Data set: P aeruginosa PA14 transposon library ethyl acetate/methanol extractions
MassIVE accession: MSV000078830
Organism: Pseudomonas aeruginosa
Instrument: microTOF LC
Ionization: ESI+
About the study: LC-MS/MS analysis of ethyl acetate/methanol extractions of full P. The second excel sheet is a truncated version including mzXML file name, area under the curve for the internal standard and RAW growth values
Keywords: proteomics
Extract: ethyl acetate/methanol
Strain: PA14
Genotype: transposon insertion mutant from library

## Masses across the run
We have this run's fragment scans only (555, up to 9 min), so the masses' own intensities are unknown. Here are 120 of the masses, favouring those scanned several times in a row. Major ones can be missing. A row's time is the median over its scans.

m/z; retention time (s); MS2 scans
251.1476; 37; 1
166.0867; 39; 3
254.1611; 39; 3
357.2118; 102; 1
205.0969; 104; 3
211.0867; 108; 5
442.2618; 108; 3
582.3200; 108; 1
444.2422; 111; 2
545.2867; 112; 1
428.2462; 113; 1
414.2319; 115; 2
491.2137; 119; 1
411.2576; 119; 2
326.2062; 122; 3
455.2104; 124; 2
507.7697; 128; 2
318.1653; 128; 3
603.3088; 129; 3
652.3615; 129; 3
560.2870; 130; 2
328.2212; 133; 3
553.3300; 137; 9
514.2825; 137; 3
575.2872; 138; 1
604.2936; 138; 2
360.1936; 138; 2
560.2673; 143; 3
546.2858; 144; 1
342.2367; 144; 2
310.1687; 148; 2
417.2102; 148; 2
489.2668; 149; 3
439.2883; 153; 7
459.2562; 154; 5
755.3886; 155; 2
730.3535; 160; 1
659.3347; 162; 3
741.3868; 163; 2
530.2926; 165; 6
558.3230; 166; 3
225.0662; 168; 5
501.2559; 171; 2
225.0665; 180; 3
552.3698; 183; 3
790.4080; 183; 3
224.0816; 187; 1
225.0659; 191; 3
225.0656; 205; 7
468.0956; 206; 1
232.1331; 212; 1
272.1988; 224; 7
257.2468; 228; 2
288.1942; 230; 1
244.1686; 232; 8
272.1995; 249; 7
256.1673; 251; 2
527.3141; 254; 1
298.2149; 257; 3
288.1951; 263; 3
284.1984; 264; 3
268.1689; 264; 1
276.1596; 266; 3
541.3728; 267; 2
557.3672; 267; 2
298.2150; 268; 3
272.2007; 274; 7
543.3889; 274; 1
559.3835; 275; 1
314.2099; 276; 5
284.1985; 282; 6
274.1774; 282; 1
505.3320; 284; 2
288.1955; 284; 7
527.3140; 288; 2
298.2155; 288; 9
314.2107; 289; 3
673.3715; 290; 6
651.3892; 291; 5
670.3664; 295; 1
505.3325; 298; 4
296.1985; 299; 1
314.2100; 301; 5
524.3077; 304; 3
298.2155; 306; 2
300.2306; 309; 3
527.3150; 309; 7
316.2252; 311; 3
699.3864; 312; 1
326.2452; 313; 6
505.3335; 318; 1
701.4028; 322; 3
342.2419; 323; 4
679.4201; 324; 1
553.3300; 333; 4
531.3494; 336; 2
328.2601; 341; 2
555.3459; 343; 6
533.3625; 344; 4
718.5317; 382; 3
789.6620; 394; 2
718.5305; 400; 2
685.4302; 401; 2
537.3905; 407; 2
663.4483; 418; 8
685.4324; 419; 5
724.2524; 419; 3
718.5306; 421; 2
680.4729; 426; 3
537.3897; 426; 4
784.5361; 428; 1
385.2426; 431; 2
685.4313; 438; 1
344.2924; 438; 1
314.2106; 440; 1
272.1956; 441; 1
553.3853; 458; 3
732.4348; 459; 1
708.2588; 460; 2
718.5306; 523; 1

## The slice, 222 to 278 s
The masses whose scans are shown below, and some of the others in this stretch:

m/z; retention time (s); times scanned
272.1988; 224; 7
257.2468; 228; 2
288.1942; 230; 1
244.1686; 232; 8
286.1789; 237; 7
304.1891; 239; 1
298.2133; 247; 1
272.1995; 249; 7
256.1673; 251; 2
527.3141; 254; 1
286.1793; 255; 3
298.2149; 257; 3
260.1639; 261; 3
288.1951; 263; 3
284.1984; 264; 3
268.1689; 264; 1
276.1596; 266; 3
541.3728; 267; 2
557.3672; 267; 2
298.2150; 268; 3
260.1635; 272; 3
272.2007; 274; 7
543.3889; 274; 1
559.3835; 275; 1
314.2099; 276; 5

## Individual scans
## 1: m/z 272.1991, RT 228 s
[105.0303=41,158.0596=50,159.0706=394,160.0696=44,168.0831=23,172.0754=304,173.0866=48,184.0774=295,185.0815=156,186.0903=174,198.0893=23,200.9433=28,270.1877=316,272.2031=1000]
Ion formula probably C18H26NO+. A better scan would help confirm this.

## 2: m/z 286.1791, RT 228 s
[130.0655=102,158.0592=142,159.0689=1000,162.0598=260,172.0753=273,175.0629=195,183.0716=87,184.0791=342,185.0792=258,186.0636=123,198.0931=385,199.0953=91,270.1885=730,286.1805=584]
C18H24NO2+; most likely C18H23NO2 as [M+H]+. No structure assigned.
Annotated peaks:
130.0655 C9H8N+ loss of C9H16O2
158.0592 C10H8NO+ loss of C8H16O
172.0753 C11H10NO+ loss of C7H14O
198.0931 C13H12NO+ loss of C5H12O
286.1805 C18H24NO2+ (precursor)

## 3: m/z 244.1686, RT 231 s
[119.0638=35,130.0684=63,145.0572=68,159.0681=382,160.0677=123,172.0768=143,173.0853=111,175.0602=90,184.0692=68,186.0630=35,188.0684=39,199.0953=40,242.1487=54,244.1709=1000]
Ion formula probably C16H22NO+. A better scan would help confirm this.
Possible structures for C16H21NO [M+H]+ (probability):
6% 2-hexyl-3-methyl-1H-quinolin-4-one, CCCCCCc1[nH]c2ccccc2c(=O)c1C (in silico)
5% HHQ, CCCCCCCc1cc(=O)c2ccccc2[nH]1
89% other
Annotated peaks:
172.0768 C11H10NO+ loss of C5H12
244.1709 C16H22NO+ (precursor)

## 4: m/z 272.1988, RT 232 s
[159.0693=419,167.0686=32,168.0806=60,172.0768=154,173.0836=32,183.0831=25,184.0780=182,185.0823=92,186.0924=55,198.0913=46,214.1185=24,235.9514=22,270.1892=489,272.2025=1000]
Tentatively 2-Nonylquinolin-4(1h)-One, CCCCCCCCCc1cc(=O)c2ccccc2[nH]1 (C18H25NO, [M+H]+).

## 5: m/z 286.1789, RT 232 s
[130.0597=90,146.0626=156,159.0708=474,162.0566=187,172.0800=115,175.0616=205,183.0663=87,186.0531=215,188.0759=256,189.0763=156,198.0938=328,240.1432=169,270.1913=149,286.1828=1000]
C18H24NO2+; most likely C18H23NO2 as [M+H]+. No structure assigned.

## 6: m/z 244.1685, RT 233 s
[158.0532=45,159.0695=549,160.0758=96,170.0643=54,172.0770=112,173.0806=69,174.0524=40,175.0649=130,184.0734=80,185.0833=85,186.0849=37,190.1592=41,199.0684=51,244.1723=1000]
[M+H]+ of C16H21NO, probably HHQ, CCCCCCCc1cc(=O)c2ccccc2[nH]1.
Possible structures for C16H21NO [M+H]+ (probability):
88% HHQ, CCCCCCCc1cc(=O)c2ccccc2[nH]1
12% other
Annotated peaks:
172.0770 C11H10NO+ (*CCc1cc(=O)c2ccccc2[nH]1)
190.1592 C13H20N+ loss of C3H2O
244.1723 C16H22NO+ (precursor)

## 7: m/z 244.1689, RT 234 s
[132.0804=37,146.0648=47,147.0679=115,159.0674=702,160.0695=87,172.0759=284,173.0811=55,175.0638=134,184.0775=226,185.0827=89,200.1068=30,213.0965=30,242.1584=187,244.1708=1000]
[M+H]+ of C16H21NO, probably HHQ, CCCCCCCc1cc(=O)c2ccccc2[nH]1. Class: Quinolines and derivatives.
Possible structures for C16H21NO [M+H]+ (probability):
84% HHQ, CCCCCCCc1cc(=O)c2ccccc2[nH]1
16% other
Annotated peaks:
132.0804 C9H10N+ loss of C7H12O
172.0759 C11H10NO+ (*CCc1cc(=O)c2ccccc2[nH]1)
200.1068 C13H14NO+ loss of C3H8
244.1708 C16H22NO+ (precursor)

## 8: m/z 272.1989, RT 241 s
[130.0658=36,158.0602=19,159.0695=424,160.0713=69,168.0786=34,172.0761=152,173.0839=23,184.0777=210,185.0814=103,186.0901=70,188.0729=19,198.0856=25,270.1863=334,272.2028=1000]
Tentatively 2-Nonylquinolin-4(1h)-One, CCCCCCCCCc1cc(=O)c2ccccc2[nH]1 (C18H25NO, [M+H]+).

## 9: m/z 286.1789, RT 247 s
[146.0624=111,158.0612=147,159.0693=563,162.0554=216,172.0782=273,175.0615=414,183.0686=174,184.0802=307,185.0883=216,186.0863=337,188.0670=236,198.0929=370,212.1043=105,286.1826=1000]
Tentatively 1-hydroxy-2-(non-1-en-1-yl)quinolin-4-one, CCCCCCCC=Cc1cc(=O)c2ccccc2n1O (C18H23NO2, [M+H]+).
Possible structures for C18H23NO2 [M+H]+ (probability):
56% 1-hydroxy-2-(non-1-en-1-yl)quinolin-4-one, CCCCCCCC=Cc1cc(=O)c2ccccc2n1O
17% CCCCCC=CCc1c(C)c(O)c2ccccc2[n+]1[O-]
27% other
Annotated peaks:
158.0612 C10H8NO+ loss of C8H16O
162.0554 C9H8NO2+ loss of C9H16
198.0929 C13H12NO+ loss of C5H12O
286.1826 C18H24NO2+ (precursor)

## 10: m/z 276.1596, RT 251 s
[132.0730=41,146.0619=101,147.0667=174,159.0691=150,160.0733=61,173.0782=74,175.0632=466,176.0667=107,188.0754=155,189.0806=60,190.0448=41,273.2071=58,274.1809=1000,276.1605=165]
C16H22NO3+; most likely C16H21NO3 as [M+H]+. No structure assigned.

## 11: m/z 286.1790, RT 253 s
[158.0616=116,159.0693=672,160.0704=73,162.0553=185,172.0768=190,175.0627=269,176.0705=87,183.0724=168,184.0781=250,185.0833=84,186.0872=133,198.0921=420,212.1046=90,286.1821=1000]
Tentatively 1-hydroxy-2-(non-1-en-1-yl)quinolin-4-one, CCCCCCCC=Cc1cc(=O)c2ccccc2n1O (C18H23NO2, [M+H]+).
Possible structures for C18H23NO2 [M+H]+ (probability):
57% 1-hydroxy-2-(non-1-en-1-yl)quinolin-4-one, CCCCCCCC=Cc1cc(=O)c2ccccc2n1O
17% CCCCCC=CCc1c(C)c(O)c2ccccc2[n+]1[O-]
26% other
Annotated peaks:
158.0616 C10H8NO+ loss of C8H16O
162.0553 C9H8NO2+ loss of C9H16
172.0768 C11H10NO+ loss of C7H14O
176.0705 C10H10NO2+ loss of C8H14
198.0921 C13H12NO+ loss of C5H12O
212.1046 C14H14NO+ loss of C4H10O
286.1821 C18H24NO2+ (precursor)

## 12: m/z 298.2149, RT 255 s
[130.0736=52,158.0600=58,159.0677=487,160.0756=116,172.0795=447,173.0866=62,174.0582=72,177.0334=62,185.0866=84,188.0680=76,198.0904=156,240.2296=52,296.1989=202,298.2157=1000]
Ion formula probably C20H28NO+. A better scan would help confirm this.

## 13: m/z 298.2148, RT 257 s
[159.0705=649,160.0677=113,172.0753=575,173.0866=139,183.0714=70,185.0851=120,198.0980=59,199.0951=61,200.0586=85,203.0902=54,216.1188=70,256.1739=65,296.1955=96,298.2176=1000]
Ion formula probably C20H28NO+. A better scan would help confirm this.

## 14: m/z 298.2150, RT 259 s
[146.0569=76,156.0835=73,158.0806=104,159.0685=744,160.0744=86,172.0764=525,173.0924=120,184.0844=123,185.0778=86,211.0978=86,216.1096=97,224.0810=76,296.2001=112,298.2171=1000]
C20H28NO+; most likely C20H27NO as [M+H]+. No structure assigned.
Possible structures for C20H27NO [M+H]+ (probability):
10% 2-[(Z)-undec-4-enyl]-1H-quinolin-4-one, CCCCCCC=CCCCc1cc(=O)c2ccccc2[nH]1
8% 2-undec-3-enyl-1H-quinolin-4-one, CCCCCCCC=CCCc1cc(=O)c2ccccc2[nH]1
82% other
Annotated peaks:
172.0764 C11H10NO+ loss of C9H18
298.2171 C20H28NO+ (precursor)

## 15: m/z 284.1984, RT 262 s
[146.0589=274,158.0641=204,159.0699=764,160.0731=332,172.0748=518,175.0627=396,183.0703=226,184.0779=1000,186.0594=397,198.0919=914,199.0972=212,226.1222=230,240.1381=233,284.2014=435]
C19H26NO+; most likely C19H25NO as [M+H]+. No structure assigned. Much of the strong signal is not assigned to this ion.

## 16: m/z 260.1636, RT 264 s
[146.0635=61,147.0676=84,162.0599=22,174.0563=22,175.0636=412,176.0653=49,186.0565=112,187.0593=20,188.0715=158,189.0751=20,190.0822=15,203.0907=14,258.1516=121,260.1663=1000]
C16H22NO2+; most likely C16H21NO2 as [M+H]+. No structure assigned.
Possible structures for C16H21NO2 [M+H]+ (probability):
25% 2-heptyl-3-hydroxy-4(1H)-Quinolone, CCCCCCCc1nc2ccccc2c(O)c1O
75% other
Annotated peaks:
174.0563 C10H8NO2+ loss of C6H14
188.0715 C11H10NO2+ loss of C5H12
260.1663 C16H22NO2+ (precursor)

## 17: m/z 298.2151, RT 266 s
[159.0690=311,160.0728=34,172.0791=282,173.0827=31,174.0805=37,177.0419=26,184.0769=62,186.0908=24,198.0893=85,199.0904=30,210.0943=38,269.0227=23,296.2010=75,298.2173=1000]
Ion formula probably C20H28NO+. A better scan would help confirm this.

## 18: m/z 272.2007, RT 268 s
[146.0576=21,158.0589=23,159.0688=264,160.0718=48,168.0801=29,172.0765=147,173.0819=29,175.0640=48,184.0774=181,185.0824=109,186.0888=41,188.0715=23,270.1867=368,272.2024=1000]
Tentatively 2-Nonylquinolin-4(1h)-One, CCCCCCCCCc1cc(=O)c2ccccc2[nH]1 (C18H25NO, [M+H]+).

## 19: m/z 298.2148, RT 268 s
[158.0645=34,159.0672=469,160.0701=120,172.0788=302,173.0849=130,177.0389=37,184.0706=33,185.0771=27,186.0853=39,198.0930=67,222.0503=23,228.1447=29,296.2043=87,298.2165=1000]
C20H28NO+; most likely C20H27NO as [M+H]+. No structure assigned. A better scan would help confirm this.
Possible structures for C20H27NO [M+H]+ (probability):
8% 2-[(Z)-undec-4-enyl]-1H-quinolin-4-one, CCCCCCC=CCCCc1cc(=O)c2ccccc2[nH]1
7% 2-undec-3-enyl-1H-quinolin-4-one, CCCCCCCC=CCCc1cc(=O)c2ccccc2[nH]1
3% 2-[(Z)-dec-3-enyl]-1-methylquinolin-4-one, CCCCCCC=CCCc1cc(=O)c2ccccc2n1C
82% other
Annotated peaks:
198.0930 C13H12NO+ loss of C7H16
298.2165 C20H28NO+ (precursor)

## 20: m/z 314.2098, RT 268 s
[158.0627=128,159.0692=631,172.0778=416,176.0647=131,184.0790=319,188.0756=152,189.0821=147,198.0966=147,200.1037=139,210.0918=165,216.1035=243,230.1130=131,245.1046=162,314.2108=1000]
Ion formula probably C20H28NO2+. Much of the strong signal is not assigned to this ion.

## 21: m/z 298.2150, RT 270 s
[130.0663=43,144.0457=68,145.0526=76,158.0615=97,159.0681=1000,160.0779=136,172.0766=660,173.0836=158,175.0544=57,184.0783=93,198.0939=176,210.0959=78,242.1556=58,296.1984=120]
[M+H]+ of C20H27NO; a weak lead is CCCCCCCCC=CCc1cc(=O)c2ccccc2[nH]1 or something close to it.
Annotated peaks:
130.0663 C9H8N+ loss of C11H20O
144.0457 C9H6NO+ loss of C11H22
158.0615 C10H8NO+ loss of C10H20
172.0766 C11H10NO+ loss of C9H18
242.1556 C16H20NO+ loss of C4H8

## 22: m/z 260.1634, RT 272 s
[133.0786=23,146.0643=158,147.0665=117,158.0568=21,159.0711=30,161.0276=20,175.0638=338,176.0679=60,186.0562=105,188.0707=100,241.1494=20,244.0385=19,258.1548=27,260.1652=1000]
Ion formula probably C16H22NO2+. A better scan would help confirm this.
Annotated peaks:
188.0707 C11H10NO2+ loss of C5H12
260.1652 C16H22NO2+ (precursor)

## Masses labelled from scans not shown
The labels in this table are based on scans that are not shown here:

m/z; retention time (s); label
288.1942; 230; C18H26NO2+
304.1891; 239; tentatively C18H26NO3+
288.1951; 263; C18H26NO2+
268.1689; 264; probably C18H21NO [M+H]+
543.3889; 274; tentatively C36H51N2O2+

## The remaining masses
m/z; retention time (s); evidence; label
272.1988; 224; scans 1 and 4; tentatively 2-Nonylquinolin-4(1h)-One, C18H25NO [M+H]+
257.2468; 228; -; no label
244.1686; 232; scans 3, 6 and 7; likely HHQ, C16H21NO [M+H]+
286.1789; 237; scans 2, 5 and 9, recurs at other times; tentatively 1-hydroxy-2-(non-1-en-1-yl)quinolin-4-one, C18H23NO2 [M+H]+ (perhaps background, or a peak's tail)
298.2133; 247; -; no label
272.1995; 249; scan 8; tentatively 2-Nonylquinolin-4(1h)-One, C18H25NO [M+H]+
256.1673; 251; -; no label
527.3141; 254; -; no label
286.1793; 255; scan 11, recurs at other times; tentatively 1-hydroxy-2-(non-1-en-1-yl)quinolin-4-one, C18H23NO2 [M+H]+ (perhaps background, or a peak's tail)
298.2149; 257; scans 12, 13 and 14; probably C20H27NO [M+H]+
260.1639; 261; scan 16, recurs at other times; probably C16H21NO2 [M+H]+ (perhaps background, or a peak's tail)
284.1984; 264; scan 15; probably C19H25NO [M+H]+ (the spectrum may be mixed)
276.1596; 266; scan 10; probably C16H21NO3 [M+H]+
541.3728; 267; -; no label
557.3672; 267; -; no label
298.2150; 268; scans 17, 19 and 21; tentatively CCCCCCCCC=CCc1cc(=O)c2ccccc2[nH]1 or an isomer, C20H27NO [M+H]+
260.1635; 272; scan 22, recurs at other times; tentatively C16H22NO2+ (perhaps background, or a peak's tail)
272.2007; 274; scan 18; tentatively 2-Nonylquinolin-4(1h)-One, C18H25NO [M+H]+
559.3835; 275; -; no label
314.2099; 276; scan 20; tentatively C20H28NO2+ (the spectrum may be mixed)